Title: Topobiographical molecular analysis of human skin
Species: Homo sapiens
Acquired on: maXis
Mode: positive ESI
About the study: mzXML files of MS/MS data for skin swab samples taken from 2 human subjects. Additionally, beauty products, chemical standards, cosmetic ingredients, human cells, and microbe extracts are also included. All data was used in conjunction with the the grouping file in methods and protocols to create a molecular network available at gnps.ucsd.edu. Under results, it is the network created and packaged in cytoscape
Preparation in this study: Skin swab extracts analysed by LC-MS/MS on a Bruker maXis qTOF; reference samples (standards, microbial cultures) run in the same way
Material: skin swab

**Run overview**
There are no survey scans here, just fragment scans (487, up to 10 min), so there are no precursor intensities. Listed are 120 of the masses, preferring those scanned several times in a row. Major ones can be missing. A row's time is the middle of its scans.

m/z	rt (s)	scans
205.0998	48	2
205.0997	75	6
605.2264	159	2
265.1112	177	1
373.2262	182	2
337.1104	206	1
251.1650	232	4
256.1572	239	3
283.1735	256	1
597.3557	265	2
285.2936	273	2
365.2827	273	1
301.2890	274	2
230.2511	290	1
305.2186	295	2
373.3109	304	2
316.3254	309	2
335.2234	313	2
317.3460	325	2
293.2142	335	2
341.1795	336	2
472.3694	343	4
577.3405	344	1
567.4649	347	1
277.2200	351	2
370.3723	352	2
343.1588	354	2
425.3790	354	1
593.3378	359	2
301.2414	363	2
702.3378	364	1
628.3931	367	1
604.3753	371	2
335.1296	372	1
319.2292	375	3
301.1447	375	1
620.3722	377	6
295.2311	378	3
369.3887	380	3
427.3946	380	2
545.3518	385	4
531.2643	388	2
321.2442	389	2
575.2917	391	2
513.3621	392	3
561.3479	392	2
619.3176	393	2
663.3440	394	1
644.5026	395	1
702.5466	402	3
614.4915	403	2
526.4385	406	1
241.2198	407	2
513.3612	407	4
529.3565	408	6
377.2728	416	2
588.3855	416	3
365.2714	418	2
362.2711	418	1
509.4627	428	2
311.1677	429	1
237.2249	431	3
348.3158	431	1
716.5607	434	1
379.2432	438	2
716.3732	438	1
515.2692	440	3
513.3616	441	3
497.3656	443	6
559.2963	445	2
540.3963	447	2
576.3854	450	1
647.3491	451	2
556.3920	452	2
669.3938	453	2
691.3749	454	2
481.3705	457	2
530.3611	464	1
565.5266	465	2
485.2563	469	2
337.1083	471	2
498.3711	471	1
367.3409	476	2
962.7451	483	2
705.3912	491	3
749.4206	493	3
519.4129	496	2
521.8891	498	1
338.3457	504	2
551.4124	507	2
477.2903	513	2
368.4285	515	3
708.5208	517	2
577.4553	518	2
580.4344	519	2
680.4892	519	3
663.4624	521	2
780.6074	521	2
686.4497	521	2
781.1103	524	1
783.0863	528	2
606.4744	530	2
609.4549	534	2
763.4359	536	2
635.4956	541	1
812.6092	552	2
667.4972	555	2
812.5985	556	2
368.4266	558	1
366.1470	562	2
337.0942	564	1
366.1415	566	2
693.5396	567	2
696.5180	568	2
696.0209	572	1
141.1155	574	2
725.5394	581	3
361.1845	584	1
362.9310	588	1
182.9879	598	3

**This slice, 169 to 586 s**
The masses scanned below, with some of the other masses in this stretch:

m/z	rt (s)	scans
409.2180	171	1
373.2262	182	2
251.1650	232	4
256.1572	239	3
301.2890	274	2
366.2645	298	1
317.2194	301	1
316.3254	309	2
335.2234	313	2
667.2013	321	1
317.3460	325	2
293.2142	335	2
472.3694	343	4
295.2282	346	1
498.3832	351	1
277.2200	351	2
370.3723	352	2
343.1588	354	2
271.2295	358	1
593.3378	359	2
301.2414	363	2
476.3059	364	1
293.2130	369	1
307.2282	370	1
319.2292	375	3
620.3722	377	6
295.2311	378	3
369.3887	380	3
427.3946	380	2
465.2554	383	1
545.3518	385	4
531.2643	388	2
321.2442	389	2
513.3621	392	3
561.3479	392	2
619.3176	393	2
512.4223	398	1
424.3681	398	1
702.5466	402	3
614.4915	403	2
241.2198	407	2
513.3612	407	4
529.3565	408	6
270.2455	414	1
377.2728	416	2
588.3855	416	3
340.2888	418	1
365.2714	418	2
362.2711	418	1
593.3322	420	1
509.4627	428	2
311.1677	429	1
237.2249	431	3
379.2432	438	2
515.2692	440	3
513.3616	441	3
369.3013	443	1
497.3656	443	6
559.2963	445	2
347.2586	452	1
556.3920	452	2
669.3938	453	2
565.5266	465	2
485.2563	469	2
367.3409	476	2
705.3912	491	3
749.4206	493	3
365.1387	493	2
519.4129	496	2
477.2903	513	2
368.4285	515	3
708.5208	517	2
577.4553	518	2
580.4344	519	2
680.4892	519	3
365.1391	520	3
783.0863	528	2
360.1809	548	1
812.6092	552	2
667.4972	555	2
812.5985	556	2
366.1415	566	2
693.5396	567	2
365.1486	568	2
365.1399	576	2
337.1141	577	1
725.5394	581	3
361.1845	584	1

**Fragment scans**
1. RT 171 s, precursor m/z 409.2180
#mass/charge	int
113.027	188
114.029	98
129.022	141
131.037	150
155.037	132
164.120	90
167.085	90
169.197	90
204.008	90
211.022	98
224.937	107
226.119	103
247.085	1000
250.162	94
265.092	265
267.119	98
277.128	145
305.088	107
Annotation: Tentative composition C18H29N6O5+. This ion alone may not settle the call.
Fragment ions:
  m/z 114.029 C3H4N3O2+
  m/z 167.085 C13H11+
  m/z 247.085 C16H11N2O+
  m/z 265.092 C11H13N4O4+
  m/z 277.128 C13H17N4O3+

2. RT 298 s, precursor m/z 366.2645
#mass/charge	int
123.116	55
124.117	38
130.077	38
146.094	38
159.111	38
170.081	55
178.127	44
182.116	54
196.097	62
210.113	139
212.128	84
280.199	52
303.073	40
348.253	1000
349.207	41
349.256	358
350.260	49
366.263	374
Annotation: Tentative composition C21H36NO4+.
Fragment ions:
  m/z 123.116 C9H15+
  m/z 170.081 C8H12NO3+
  m/z 182.116 C10H16NO2+
  m/z 196.097 C10H14NO3+
  m/z 210.113 C11H16NO3+
  m/z 212.128 C11H18NO3+
  m/z 348.253 C21H34NO3+
  m/z 366.263 precursor

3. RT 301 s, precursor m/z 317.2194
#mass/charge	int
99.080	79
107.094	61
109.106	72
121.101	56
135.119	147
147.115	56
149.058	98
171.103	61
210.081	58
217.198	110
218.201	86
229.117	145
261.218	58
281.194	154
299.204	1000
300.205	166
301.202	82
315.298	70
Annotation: Tentative composition C14H29N4O4+. This spectrum alone may not be enough to confirm it.
Fragment ions:
  m/z 99.080 C6H11O+
  m/z 121.101 C9H13+
  m/z 147.115 C11H15+
  m/z 149.058 C9H9O2+
  m/z 229.117 C10H17N2O4+
  m/z 261.218 C13H29N2O3+
  m/z 281.194 C14H25N4O2+
  m/z 299.204 C14H27N4O3+
Structure candidates for C14H28N4O4 [M+H]+, most likely first:
  NCCCCCN(O)C(=O)CCC(=O)NCCCCC=NO (in silico), p=0.12
  none of these, p=0.88

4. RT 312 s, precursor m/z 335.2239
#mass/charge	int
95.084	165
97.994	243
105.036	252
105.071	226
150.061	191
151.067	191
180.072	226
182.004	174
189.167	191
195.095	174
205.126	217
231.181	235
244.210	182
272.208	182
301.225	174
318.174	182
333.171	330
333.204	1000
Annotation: Tentative composition C20H31O4+. A better scan would help confirm this.

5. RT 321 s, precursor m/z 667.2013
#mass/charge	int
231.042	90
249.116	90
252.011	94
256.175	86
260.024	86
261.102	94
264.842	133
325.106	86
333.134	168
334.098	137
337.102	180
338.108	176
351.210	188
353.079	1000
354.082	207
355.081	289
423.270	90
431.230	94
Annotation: Tentative composition C32H36NaO14+. A better scan would help confirm this.

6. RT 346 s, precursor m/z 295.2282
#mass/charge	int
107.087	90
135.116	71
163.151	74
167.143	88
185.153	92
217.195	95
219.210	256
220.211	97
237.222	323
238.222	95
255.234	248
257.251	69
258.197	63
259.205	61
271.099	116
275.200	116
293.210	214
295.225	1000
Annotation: Tentative composition C18H31O3+. A better scan would help confirm this.

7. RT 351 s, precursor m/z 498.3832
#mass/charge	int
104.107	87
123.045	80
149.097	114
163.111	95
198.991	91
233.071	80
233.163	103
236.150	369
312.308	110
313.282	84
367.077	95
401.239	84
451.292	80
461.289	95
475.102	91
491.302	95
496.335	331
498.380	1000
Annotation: Tentative composition C25H55NO6P+. What was isolated is the M+2 isotope of that ion.

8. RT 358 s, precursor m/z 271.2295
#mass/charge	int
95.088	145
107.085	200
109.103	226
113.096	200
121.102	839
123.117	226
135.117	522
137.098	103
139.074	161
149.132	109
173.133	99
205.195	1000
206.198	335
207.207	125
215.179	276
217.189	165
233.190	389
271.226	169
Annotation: Tentative composition C16H31O3+.
Fragment ions:
  m/z 107.085 C8H11+
  m/z 113.096 C7H13O+
  m/z 121.102 C9H13+
  m/z 123.117 C9H15+
  m/z 135.117 C10H15+
  m/z 139.074 C8H11O2+
  m/z 149.132 C11H17+
  m/z 173.133 C13H17+
  m/z 205.195 C15H25+
  m/z 271.226 precursor

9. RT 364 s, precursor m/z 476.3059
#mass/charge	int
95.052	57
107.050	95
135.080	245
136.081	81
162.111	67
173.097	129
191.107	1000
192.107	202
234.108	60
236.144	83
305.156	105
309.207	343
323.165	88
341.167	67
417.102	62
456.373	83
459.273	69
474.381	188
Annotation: Tentative composition C27H42NO6+.
Fragment ions:
  m/z 107.050 C7H7O+
  m/z 135.080 C9H11O+
  m/z 162.111 C7H16NO3+
  m/z 173.097 C12H13O+
  m/z 191.107 C12H15O2+
  m/z 236.144 C17H18N+
  m/z 459.273 C27H39O6+

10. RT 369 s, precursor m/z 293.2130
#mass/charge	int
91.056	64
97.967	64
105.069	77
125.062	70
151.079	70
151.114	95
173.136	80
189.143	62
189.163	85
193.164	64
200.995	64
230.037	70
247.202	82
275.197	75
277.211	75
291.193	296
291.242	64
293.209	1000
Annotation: Tentative composition C18H29O3+. A better scan would help confirm this.

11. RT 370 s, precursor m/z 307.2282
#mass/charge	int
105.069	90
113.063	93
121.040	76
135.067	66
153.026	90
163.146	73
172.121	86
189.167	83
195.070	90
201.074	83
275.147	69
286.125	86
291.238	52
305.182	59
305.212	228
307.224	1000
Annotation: Tentative composition C19H31O3+. A better scan would help confirm this.

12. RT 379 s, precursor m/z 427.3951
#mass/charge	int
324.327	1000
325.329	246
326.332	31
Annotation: Tentatively carboxymethyl-dimethyl-[3-(octadecanoylamino)propyl]azanium, CCCCCCCCCCCCCCCCCC(=O)NCCC[N+](C)(C)CC(=O)[O-] or a related isomer (C25H50N2O3, [M+H]+).
Fragment ions:
  m/z 324.327 C21H42NO+

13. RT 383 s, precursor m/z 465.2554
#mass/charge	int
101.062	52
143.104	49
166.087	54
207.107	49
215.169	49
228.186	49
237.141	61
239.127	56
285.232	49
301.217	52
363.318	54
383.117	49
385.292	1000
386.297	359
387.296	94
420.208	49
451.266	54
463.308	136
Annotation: Tentative composition C20H43NaO8P+. This ion alone may not settle the call.
Fragment ions:
  m/z 239.127 C13H19O4+
  m/z 385.292 C20H42NaO5+

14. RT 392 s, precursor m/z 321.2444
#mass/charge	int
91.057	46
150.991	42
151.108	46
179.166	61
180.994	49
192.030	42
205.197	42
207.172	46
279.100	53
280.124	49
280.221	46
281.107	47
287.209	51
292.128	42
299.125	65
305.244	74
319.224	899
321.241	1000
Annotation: Tentative composition C20H33O3+. A better scan would help confirm this.

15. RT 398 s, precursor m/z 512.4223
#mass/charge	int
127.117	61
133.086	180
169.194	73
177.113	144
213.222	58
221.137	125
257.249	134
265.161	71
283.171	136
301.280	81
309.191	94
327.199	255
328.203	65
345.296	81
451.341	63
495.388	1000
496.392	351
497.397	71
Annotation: Likely formula C26H54O8 ([M+NH4]+, ion C26H58NO8+). Class: Organooxygen compounds.
Fragment ions:
  m/z 133.086 C6H13O3+
  m/z 169.194 C12H25+
  m/z 177.113 C8H17O4+
  m/z 213.222 C14H29O+
  m/z 221.137 C10H21O5+
  m/z 265.161 C12H25O6+
  m/z 283.171 C12H27O7+
  m/z 327.199 C14H31O8+
  m/z 495.388 C26H55O8+
Structure candidates for C26H54O8 [M+NH4]+, most likely first:
  Dodecylheptaglycol, CCCCCCCCCCCCOCCOCCOCCOCCOCCOCCOCCO, p=0.54
  none of these, p=0.46

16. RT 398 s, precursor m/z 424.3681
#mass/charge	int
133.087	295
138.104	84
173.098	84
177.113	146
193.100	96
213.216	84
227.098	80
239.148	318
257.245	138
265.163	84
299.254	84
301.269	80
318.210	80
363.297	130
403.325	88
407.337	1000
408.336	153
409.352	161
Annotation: Tentative composition C22H50NO6+.
Fragment ions:
  m/z 239.148 C10H23O6+
  m/z 407.337 C22H47O6+

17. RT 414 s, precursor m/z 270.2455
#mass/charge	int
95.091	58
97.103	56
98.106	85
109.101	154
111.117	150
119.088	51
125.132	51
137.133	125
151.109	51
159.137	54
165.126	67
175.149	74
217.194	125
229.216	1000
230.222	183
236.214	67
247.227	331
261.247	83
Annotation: Tentative composition C16H32NO2+.
Fragment ions:
  m/z 109.101 C8H13+
  m/z 111.117 C8H15+
  m/z 125.132 C9H17+
  m/z 137.133 C10H17+
  m/z 159.137 C9H19O2+
  m/z 217.194 C16H25+
  m/z 229.216 C14H29O2+

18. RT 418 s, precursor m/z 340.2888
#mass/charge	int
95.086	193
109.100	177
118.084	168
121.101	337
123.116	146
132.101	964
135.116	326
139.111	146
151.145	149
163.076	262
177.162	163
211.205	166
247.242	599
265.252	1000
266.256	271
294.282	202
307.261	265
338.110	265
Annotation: Likely formula C20H37NO3 ([M+H]+, ion C20H38NO3+).
Fragment ions:
  m/z 95.086 C7H11+
  m/z 109.100 C8H13+
  m/z 118.084 C5H12NO2+
  m/z 121.101 C9H13+
  m/z 123.116 C9H15+
  m/z 132.101 C6H14NO2+
  m/z 135.116 C10H15+
  m/z 139.111 C9H15O+
  m/z 163.076 C10H11O2+
  m/z 177.162 C13H21+
  m/z 211.205 C14H27O+
  m/z 247.242 C18H31+
  m/z 265.252 C18H33O+

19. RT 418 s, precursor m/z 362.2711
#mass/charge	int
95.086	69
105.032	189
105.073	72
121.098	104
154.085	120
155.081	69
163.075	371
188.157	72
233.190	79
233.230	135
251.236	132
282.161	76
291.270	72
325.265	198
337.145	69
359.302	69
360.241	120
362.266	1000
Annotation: Appears at about the same time as scan 18, and the two masses fit one molecule, C20H37NO3, as [M+H]+ there and [M+Na]+ here. From this scan alone: Tentative composition C22H36NO3+.

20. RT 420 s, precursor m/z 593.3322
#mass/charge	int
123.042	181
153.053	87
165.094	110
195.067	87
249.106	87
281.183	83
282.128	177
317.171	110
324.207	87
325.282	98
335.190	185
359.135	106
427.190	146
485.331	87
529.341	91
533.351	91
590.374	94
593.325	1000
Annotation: Tentative composition C27H54NaO10S+. This ion alone may not settle the call.
Fragment ions:
  m/z 165.094 C7H17O2S+
  m/z 195.067 C7H15O4S+
  m/z 335.190 C16H31O5S+
  m/z 359.135 C13H27O9S+
  m/z 485.331 C23H49O10+
  m/z 529.341 C25H53O9S+
  m/z 593.325 precursor

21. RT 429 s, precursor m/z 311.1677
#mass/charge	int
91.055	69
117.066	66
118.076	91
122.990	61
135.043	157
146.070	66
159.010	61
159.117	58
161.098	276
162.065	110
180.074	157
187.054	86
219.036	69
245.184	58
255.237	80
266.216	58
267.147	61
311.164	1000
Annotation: Tentative composition C20H23O3+.

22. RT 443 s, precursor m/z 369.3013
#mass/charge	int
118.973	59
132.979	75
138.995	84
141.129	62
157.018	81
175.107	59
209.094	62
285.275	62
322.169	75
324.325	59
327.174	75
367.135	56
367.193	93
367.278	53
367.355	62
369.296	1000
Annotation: Tentative composition C22H41O4+. A better scan would help confirm this.

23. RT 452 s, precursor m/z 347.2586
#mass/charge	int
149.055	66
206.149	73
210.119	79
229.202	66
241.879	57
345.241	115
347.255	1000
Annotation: Tentative composition C20H36NaO3+. This ion alone may not settle the call.

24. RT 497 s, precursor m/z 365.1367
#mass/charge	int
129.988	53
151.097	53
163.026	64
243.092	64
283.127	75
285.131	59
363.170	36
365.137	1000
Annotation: Composition C20H22NaO5+; not identified further. This ion alone may not settle the call.

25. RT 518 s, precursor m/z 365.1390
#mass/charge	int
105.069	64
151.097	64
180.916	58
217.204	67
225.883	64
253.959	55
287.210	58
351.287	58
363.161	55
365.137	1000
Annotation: Tentative composition C20H22NaO5+. A better scan would help confirm this.

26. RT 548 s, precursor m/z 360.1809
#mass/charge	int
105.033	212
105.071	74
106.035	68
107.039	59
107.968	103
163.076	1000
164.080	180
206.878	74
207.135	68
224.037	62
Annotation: Likely Di(propylene glycol) dibenzoate, CC(COCC(C)OC(=O)c1ccccc1)OC(=O)c1ccccc1 or a close isomer (C20H22O5, [M+NH4]+). Class: Benzene and substituted derivatives.
Fragment ions:
  m/z 105.033 C7H5O+
  m/z 105.071 C8H9+
  m/z 163.076 C10H11O2+
  m/z 207.135 C13H19O2+
Structure candidates for C20H22O5 [M+NH4]+, most likely first:
  Di(propylene glycol) dibenzoate, CC(COCC(C)OC(=O)c1ccccc1)OC(=O)c1ccccc1, p=0.33
  2-(2-benzoyloxypropoxy)propyl benzoate, CC(COC(=O)c1ccccc1)OCC(C)OC(=O)c1ccccc1, p=0.14
  2-(1-benzoyloxypropan-2-yloxy)propyl benzoate, CC(COC(=O)c1ccccc1)OC(C)COC(=O)c1ccccc1, p=0.06
  3-(3-benzoyloxypropoxy)propyl benzoate, O=C(OCCCOCCCOC(=O)c1ccccc1)c1ccccc1, p=0.04
  none of these, p=0.43

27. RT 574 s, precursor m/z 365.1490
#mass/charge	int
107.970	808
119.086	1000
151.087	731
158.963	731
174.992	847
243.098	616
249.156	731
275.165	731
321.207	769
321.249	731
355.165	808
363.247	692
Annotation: Tentative composition C19H22N2NaO4+. This ion alone may not settle the call.

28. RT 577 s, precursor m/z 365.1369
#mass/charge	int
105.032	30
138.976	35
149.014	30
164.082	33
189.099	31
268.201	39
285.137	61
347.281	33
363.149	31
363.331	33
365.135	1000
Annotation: Composition C20H22NaO5+; not identified further. This ion alone may not settle the call.

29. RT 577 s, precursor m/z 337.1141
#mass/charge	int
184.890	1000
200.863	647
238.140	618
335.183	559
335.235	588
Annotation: Tentative composition C16H23ClNaO4+. This ion alone may not settle the call.

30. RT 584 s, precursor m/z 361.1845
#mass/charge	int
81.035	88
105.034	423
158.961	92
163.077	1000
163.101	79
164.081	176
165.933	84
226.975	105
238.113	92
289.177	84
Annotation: Tentative composition C20H26NO5+. What was isolated is the M+1 isotope of that ion.

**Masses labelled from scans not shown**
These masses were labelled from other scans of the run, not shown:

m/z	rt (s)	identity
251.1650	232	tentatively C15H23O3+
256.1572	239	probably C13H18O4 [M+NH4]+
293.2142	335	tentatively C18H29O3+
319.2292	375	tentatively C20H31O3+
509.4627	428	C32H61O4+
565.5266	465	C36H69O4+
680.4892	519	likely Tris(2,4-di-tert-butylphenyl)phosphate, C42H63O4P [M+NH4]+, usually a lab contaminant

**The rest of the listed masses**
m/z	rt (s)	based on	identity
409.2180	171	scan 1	tentatively C18H29N6O5+
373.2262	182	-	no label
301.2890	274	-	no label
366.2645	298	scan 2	tentatively C21H36NO4+
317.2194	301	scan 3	tentatively C14H29N4O4+
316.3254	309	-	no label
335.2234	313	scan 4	tentatively C20H31O4+
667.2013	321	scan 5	tentatively C32H36NaO14+
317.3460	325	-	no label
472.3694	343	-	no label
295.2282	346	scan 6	tentatively C18H31O3+
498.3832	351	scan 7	perhaps an isotope peak of C25H55NO6P+
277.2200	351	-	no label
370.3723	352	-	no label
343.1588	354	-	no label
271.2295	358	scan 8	tentatively C16H31O3+
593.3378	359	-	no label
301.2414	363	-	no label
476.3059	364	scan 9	tentatively C27H42NO6+
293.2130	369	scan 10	tentatively C18H29O3+
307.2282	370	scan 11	tentatively C19H31O3+
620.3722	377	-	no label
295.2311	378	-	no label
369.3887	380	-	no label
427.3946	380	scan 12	tentatively carboxymethyl-dimethyl-[3-(octadecanoylamino)propyl]azanium or an isomer, C25H50N2O3 [M+H]+, usually a lab contaminant
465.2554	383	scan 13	tentatively C20H43NaO8P+
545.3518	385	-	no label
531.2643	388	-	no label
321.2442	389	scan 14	tentatively C20H33O3+
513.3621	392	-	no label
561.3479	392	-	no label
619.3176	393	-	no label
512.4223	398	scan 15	probably C26H54O8 [M+NH4]+
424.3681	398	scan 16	tentatively C22H50NO6+
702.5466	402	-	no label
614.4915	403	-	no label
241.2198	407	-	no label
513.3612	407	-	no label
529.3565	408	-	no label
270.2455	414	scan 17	tentatively C16H32NO2+
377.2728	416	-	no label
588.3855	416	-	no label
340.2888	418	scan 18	probably C20H37NO3 [M+H]+
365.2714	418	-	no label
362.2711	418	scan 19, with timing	tentatively C22H36NO3+, though it may just be [M+Na]+ of the molecule that gives 340.2888 (C20H37NO3)
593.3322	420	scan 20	tentatively C27H54NaO10S+
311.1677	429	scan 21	tentatively C20H23O3+
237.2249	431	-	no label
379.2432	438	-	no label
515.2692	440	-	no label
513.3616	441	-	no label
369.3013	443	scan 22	tentatively C22H41O4+
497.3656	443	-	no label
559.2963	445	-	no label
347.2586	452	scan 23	tentatively C20H36NaO3+
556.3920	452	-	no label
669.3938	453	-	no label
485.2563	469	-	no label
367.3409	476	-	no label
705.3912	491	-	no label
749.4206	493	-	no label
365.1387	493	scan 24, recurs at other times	probably C20H22NaO5+ (perhaps background, or a peak's tail)
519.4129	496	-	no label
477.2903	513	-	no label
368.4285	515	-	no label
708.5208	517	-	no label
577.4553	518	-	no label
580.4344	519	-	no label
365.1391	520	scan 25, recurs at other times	tentatively C20H22NaO5+ (perhaps background, or a peak's tail)
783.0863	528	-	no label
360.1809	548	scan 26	likely Di(propylene glycol) dibenzoate or an isomer, C20H22O5 [M+NH4]+, usually a lab contaminant
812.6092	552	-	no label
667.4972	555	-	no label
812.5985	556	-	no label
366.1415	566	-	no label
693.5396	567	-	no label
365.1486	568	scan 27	tentatively C19H22N2NaO4+
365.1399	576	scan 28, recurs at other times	probably C20H22NaO5+ (perhaps background, or a peak's tail)
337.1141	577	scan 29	tentatively C16H23ClNaO4+
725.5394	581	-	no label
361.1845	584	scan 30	perhaps an isotope peak of C20H26NO5+